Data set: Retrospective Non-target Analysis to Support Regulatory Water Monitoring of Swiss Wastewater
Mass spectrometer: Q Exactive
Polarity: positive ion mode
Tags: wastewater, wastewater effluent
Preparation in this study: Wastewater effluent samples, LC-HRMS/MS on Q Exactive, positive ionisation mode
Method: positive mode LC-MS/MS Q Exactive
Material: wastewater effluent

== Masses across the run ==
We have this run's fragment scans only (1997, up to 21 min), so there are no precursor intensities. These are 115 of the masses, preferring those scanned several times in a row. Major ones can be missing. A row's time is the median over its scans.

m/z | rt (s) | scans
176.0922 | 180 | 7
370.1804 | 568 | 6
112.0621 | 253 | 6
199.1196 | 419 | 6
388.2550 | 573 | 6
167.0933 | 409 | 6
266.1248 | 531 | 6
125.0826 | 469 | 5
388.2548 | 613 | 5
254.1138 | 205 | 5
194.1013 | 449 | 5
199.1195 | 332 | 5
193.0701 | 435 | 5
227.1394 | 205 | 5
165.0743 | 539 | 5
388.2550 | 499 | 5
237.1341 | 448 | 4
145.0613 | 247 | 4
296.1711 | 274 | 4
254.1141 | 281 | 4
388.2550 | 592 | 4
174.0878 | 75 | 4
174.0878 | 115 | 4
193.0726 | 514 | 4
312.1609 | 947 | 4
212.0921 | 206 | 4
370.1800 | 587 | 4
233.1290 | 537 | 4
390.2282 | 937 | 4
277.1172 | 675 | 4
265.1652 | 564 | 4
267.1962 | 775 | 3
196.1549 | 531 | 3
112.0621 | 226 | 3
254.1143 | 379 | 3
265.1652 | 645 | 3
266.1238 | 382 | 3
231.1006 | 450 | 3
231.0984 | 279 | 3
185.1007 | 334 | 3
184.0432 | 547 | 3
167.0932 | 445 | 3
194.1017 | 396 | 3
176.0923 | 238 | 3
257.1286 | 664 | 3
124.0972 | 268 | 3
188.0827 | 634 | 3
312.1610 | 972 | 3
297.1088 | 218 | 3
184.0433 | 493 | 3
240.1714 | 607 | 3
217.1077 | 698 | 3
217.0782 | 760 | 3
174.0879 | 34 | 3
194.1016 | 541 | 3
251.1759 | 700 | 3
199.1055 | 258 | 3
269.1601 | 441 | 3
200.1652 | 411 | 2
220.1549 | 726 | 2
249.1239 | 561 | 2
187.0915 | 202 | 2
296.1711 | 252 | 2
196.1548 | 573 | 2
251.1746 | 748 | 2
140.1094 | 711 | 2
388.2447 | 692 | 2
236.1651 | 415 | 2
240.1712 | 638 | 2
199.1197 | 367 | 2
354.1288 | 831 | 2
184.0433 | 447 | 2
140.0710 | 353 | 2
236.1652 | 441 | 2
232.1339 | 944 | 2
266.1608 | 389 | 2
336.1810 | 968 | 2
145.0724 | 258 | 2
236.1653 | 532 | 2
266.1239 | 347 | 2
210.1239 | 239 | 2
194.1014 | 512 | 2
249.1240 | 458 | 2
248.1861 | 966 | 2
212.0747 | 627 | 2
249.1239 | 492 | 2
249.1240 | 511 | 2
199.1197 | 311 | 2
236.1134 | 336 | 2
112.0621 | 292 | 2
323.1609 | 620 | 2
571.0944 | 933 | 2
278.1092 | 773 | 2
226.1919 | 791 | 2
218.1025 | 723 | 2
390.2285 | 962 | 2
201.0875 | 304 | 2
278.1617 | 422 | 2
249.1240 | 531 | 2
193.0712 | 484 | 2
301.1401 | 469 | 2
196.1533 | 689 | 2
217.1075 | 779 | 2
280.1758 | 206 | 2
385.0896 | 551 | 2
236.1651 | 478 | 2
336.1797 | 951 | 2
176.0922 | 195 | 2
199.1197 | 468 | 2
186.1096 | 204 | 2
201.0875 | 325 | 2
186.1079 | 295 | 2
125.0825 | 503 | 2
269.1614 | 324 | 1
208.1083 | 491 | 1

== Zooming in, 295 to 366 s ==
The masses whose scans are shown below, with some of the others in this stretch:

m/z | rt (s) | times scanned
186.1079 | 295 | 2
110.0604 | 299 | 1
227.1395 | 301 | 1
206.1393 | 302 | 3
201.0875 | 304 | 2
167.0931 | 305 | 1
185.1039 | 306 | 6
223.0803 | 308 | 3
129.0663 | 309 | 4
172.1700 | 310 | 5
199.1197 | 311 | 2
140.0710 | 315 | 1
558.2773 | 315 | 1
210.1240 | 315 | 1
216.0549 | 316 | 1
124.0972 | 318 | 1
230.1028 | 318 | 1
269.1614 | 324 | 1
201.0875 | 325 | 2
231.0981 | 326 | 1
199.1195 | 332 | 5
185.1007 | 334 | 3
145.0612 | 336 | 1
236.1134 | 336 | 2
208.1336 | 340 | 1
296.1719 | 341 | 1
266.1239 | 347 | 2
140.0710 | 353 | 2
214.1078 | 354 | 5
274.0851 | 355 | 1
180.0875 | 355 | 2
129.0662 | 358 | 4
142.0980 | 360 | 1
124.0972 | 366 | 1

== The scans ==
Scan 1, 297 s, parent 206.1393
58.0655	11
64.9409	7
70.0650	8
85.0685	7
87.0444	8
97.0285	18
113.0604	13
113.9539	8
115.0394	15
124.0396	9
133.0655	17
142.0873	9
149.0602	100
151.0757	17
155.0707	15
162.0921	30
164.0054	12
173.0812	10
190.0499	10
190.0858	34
Tentative composition C9H20NO4+. The call may need more than this one scan. Some main peaks are unassigned, so the spectrum may be mixed.

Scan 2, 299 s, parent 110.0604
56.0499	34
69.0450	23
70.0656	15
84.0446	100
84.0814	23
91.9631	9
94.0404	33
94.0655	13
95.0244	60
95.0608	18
Tentative composition C6H8NO+.

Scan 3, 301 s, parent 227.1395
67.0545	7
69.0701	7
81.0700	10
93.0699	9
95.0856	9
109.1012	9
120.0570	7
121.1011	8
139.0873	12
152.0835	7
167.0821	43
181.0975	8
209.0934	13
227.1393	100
The ion is C11H19N2O3+. Estimated probability 0.92.
Candidates for C11H18N2O3 [M+H]+, with the chance of each:
- Amobarbital, CCC1(CCC(C)C)C(=O)N=C(O)NC1=O (0.27)
- something else (0.73)
Assigned peaks:
- 227.1393 C11H19N2O3+ (precursor)
- 181.0975 C9H13N2O2+ (loss of C2H6O)
- 167.0821 C8H11N2O2+ (loss of C3H8O)
- 152.0835 C9H12O2+•
- 139.0873 C7H11N2O+ (loss of C4H8O2)
- 121.1011 C9H13+
- 120.0570 C8H8O+•
- 109.1012 C8H13+
- 95.0856 C7H11+
- 93.0699 C7H9+
- 81.0700 C6H9+
- 69.0701 C5H9+
- 67.0545 C5H7+

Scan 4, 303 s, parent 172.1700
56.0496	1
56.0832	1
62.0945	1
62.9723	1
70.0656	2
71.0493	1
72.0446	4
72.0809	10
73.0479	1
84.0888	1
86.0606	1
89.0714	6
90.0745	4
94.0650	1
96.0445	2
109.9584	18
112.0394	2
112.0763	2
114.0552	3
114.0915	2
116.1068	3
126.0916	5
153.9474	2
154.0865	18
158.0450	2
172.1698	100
Tentative composition C10H22NO+. This scan alone may not settle the call.

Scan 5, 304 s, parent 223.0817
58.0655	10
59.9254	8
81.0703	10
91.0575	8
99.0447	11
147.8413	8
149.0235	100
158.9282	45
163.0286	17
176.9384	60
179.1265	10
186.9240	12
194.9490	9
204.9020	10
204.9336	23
Likely inorganic or metal-containing ion. This scan alone may not settle the call. Estimated probability 0.78.

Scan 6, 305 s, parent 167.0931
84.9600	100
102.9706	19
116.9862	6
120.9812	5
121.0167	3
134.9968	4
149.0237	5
Tentative composition C7H11N4O+. Another ion of the same compound would help confirm this. Some main peaks are unassigned, so the spectrum may be mixed.

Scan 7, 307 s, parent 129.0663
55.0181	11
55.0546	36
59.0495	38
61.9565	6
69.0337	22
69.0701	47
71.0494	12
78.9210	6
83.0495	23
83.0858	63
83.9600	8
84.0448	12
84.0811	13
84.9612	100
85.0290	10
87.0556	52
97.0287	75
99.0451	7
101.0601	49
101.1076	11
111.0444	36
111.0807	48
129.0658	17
C5H9N2O2+; most likely C5H8N2O2 as [M+H]+. No structure assigned.

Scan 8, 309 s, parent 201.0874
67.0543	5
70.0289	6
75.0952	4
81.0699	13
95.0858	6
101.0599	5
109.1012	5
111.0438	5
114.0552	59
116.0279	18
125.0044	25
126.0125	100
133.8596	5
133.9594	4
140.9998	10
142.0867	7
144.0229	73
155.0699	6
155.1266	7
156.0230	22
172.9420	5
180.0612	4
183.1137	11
The ion is C8H13N2O4+. This scan alone may not settle the call. Some main peaks are unassigned, so the spectrum may be mixed.

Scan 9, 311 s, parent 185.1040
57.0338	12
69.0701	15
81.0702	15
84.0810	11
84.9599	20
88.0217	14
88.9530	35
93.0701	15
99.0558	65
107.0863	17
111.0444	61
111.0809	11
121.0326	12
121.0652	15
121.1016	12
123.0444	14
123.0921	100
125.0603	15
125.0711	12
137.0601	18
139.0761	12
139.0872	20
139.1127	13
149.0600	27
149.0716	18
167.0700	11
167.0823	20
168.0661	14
Tentative composition C7H13N4O2+.

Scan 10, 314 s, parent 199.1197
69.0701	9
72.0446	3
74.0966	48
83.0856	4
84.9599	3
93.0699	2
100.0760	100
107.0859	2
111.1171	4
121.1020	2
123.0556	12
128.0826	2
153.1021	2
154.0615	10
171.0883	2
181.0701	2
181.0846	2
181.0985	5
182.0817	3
C8H15N4O2+; most likely C8H14N4O2 as [M+H]+. No structure assigned. Estimated probability 0.85.
Assigned peaks:
- 154.0615 C6H8N3O2+ (loss of C2H7N)
- 123.0556 C6H7N2O+ (loss of C2H8N2O)
- 100.0760 C5H10NO+ (loss of C3H5N3O)
- 83.0856 C6H11+
- 74.0966 C4H12N+
- 69.0701 C5H9+

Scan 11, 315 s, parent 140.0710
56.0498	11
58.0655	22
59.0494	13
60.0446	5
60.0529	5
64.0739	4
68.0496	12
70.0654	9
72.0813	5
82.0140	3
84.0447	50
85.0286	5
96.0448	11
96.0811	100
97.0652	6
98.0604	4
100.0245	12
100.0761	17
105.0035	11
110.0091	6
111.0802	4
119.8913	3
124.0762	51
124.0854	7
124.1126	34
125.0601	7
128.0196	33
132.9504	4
The ion is C7H10NO2+. Estimated probability 0.97.
Candidates for C7H11NO3 [M+H-H2O]+, with the chance of each:
- Ethadione, CCN1C(=O)OC(C)(C)C1=O (0.13)
- something else (0.87)
Assigned peaks:
- 97.0652 C6H9O+ (loss of HNCO)
- 96.0811 C6H10N+ (loss of CO2)
- 96.0448 C5H6NO+ (loss of C2H4O)
- 85.0286 C4H5O2+ (loss of C3H5N)
- 84.0447 C4H6NO+ (loss of C3H4O)
- 70.0654 C4H8N+ (loss of C3H2O2)
- 68.0496 C4H6N+ (loss of C3H4O2)
- 60.0446 C2H6NO+ (loss of C5H4O)
- 59.0494 C3H7O+ (loss of C4H3NO)
- 58.0655 C3H8N+ (loss of C4H2O2)
- 56.0498 C3H6N+ (loss of C4H4O2)

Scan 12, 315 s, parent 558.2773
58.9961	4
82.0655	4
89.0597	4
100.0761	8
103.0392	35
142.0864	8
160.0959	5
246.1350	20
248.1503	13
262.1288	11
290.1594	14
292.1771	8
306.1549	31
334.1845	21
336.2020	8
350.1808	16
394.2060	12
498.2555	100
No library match. Formula: undetermined. Precursor loses C2H4O2 to 498.2555. By mass alone: 142.0864 C7H12NO2+, 103.0392 C4H7O3+, 100.0761 C5H10NO+.

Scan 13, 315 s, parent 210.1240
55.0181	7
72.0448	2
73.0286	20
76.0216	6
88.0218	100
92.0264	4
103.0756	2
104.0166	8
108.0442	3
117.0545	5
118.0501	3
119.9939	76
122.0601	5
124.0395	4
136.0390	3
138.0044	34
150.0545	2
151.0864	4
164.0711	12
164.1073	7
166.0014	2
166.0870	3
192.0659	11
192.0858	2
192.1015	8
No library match. Formula: undetermined. By mass alone: 164.1073 C10H14NO+, 73.0286 C3H5O2+, 55.0181 C3H3O+.

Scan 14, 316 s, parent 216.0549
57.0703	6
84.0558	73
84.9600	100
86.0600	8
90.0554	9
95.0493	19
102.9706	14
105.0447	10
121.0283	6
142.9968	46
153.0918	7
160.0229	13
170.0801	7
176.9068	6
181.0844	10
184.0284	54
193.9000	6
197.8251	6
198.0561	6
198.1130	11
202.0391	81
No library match. Formula: undetermined. Precursor loses CH4O to 184.0284. By mass alone: 153.0918 C9H13O2+, 121.0283 C7H5O2+, 105.0447 C6H5N2+, 95.0493 C6H7O+, 90.0554 C3H8NO2+, 86.0600 C4H8NO+, 84.0558 C3H6N3+, 57.0703 C4H9+.

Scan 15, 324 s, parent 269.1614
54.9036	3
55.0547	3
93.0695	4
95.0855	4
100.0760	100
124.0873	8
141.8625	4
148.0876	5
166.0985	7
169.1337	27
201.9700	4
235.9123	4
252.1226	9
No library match. Ranked ion formulas (unconfirmed): C12H21N4O3+ 0.84. Top candidate: [M+H]+ of C12H20N4O3. Under C12H21N4O3+: assigned product ions: 169.1337 C9H17N2O+, 166.0985 C8H12N3O+, 148.0876 C8H10N3+, 124.0873 C6H10N3+, 100.0760 C5H10NO+.

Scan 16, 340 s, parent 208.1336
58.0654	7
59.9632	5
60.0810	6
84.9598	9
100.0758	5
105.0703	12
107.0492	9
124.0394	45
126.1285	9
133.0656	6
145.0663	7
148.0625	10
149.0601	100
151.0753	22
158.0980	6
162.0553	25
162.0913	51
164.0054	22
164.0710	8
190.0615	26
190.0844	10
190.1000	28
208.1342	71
The ion is C12H18NO2+. Estimated probability 1.00.
Assigned peaks:
- 208.1342 C12H18NO2+ (precursor)
- 190.1000 C12H14O2+•
- 164.0710 C9H10NO2+ (loss of C3H8)
- 162.0913 C10H12NO+ (loss of C2H6O)
- 151.0753 C9H11O2+ (loss of C3H7N)
- 149.0601 C9H9O2+ (loss of C3H9N)
- 133.0656 C9H9O+ (loss of C3H9NO)
- 126.1285 C8H16N+ (loss of C4H2O2)
- 124.0394 C6H6NO2+ (loss of C6H12)
- 107.0492 C7H7O+
- 105.0703 C8H9+
- 100.0758 C5H10NO+
- 60.0810 C3H10N+
- 58.0654 C3H8N+

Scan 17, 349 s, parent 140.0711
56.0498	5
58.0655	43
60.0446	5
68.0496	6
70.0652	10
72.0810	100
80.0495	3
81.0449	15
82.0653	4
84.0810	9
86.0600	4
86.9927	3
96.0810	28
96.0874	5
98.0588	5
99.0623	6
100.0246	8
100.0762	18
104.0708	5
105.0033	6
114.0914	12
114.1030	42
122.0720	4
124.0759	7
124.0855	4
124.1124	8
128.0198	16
The ion is C7H10NO2+. Estimated probability 0.98.
Assigned peaks:
- 96.0810 C6H10N+ (loss of CO2)
- 86.0600 C4H8NO+ (loss of C3H2O)
- 84.0810 C5H10N+ (loss of C2O2)
- 82.0653 C5H8N+ (loss of C2H2O2)
- 70.0652 C4H8N+ (loss of C3H2O2)
- 68.0496 C4H6N+ (loss of C3H4O2)
- 60.0446 C2H6NO+ (loss of C5H4O)
- 58.0655 C3H8N+ (loss of C4H2O2)
- 56.0498 C3H6N+ (loss of C4H4O2)

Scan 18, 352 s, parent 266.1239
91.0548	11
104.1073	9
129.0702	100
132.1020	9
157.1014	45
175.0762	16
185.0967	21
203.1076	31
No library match. Formula: undetermined. By mass alone: 132.1020 C6H14NO2+, 104.1073 C5H14NO+.

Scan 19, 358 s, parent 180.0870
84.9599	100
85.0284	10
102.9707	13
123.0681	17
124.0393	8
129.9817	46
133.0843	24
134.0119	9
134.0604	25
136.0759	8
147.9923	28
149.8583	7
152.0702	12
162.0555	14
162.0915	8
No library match. Formula: undetermined.

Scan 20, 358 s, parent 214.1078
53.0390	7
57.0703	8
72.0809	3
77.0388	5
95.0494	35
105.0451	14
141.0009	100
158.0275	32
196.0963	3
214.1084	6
Tentative composition C10H16NO4+. The call may need more than this one scan. Some main peaks are unassigned, so the spectrum may be mixed.

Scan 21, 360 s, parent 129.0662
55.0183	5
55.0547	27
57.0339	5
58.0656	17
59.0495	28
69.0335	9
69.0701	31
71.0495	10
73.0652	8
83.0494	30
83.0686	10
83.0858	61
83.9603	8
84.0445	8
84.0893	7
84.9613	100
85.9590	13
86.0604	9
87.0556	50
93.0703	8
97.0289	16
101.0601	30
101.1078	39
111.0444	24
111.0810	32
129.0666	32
C5H9N2O2+; most likely C5H8N2O2 as [M+H]+. No structure assigned.

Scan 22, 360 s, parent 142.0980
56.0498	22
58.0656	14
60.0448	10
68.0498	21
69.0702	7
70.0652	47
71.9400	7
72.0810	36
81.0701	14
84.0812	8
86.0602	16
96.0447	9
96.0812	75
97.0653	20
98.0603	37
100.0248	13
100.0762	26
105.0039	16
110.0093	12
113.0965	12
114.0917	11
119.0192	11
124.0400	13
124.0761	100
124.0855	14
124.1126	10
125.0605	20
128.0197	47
C6H12N3O+; most likely C6H11N3O as [M+H]+. No structure assigned.

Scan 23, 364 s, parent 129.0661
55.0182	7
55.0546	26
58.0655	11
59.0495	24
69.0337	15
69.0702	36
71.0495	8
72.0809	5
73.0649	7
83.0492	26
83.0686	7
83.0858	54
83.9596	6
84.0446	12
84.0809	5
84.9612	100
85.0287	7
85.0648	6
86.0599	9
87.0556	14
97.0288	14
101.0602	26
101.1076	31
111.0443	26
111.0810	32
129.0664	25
The ion is C5H9N2O2+.

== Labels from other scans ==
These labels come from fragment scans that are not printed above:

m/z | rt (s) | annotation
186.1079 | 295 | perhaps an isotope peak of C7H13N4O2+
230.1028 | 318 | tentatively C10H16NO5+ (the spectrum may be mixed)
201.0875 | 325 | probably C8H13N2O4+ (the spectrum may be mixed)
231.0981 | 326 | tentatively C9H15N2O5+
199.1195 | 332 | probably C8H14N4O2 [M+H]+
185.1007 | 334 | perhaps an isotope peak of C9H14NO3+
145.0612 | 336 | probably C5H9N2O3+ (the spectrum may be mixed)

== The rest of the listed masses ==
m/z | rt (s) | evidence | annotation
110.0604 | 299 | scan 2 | tentatively C6H8NO+
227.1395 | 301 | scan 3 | C11H19N2O3+
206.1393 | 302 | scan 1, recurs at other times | tentatively C9H20NO4+ (the spectrum may be mixed) (perhaps background, or a peak's tail)
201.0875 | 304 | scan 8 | probably C8H13N2O4+ (the spectrum may be mixed)
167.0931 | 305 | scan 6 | tentatively C7H11N4O+ (the spectrum may be mixed)
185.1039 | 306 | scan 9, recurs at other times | tentatively C7H13N4O2+ (perhaps background, or a peak's tail)
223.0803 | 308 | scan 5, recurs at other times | probably an inorganic or metal-containing ion (perhaps background, or a peak's tail)
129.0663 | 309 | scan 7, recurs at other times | probably C5H8N2O2 [M+H]+ (perhaps background, or a peak's tail)
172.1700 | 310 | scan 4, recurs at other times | tentatively C10H22NO+ (perhaps background, or a peak's tail)
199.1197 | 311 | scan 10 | probably C8H14N4O2 [M+H]+
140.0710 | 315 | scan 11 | C7H10NO2+
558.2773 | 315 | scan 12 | unassigned
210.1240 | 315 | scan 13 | unassigned
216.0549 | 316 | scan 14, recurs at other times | unassigned (perhaps background, or a peak's tail)
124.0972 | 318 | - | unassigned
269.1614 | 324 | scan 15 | unassigned
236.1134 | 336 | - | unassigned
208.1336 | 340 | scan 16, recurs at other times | C12H18NO2+ (perhaps background, or a peak's tail)
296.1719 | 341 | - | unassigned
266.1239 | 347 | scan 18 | unassigned
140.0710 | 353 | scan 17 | C7H10NO2+
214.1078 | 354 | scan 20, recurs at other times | tentatively C10H16NO4+ (the spectrum may be mixed) (perhaps background, or a peak's tail)
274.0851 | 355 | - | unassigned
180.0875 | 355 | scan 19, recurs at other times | unassigned (perhaps background, or a peak's tail)
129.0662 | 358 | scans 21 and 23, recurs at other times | probably C5H8N2O2 [M+H]+ (perhaps background, or a peak's tail)
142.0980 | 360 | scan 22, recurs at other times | probably C6H11N3O [M+H]+ (perhaps background, or a peak's tail)
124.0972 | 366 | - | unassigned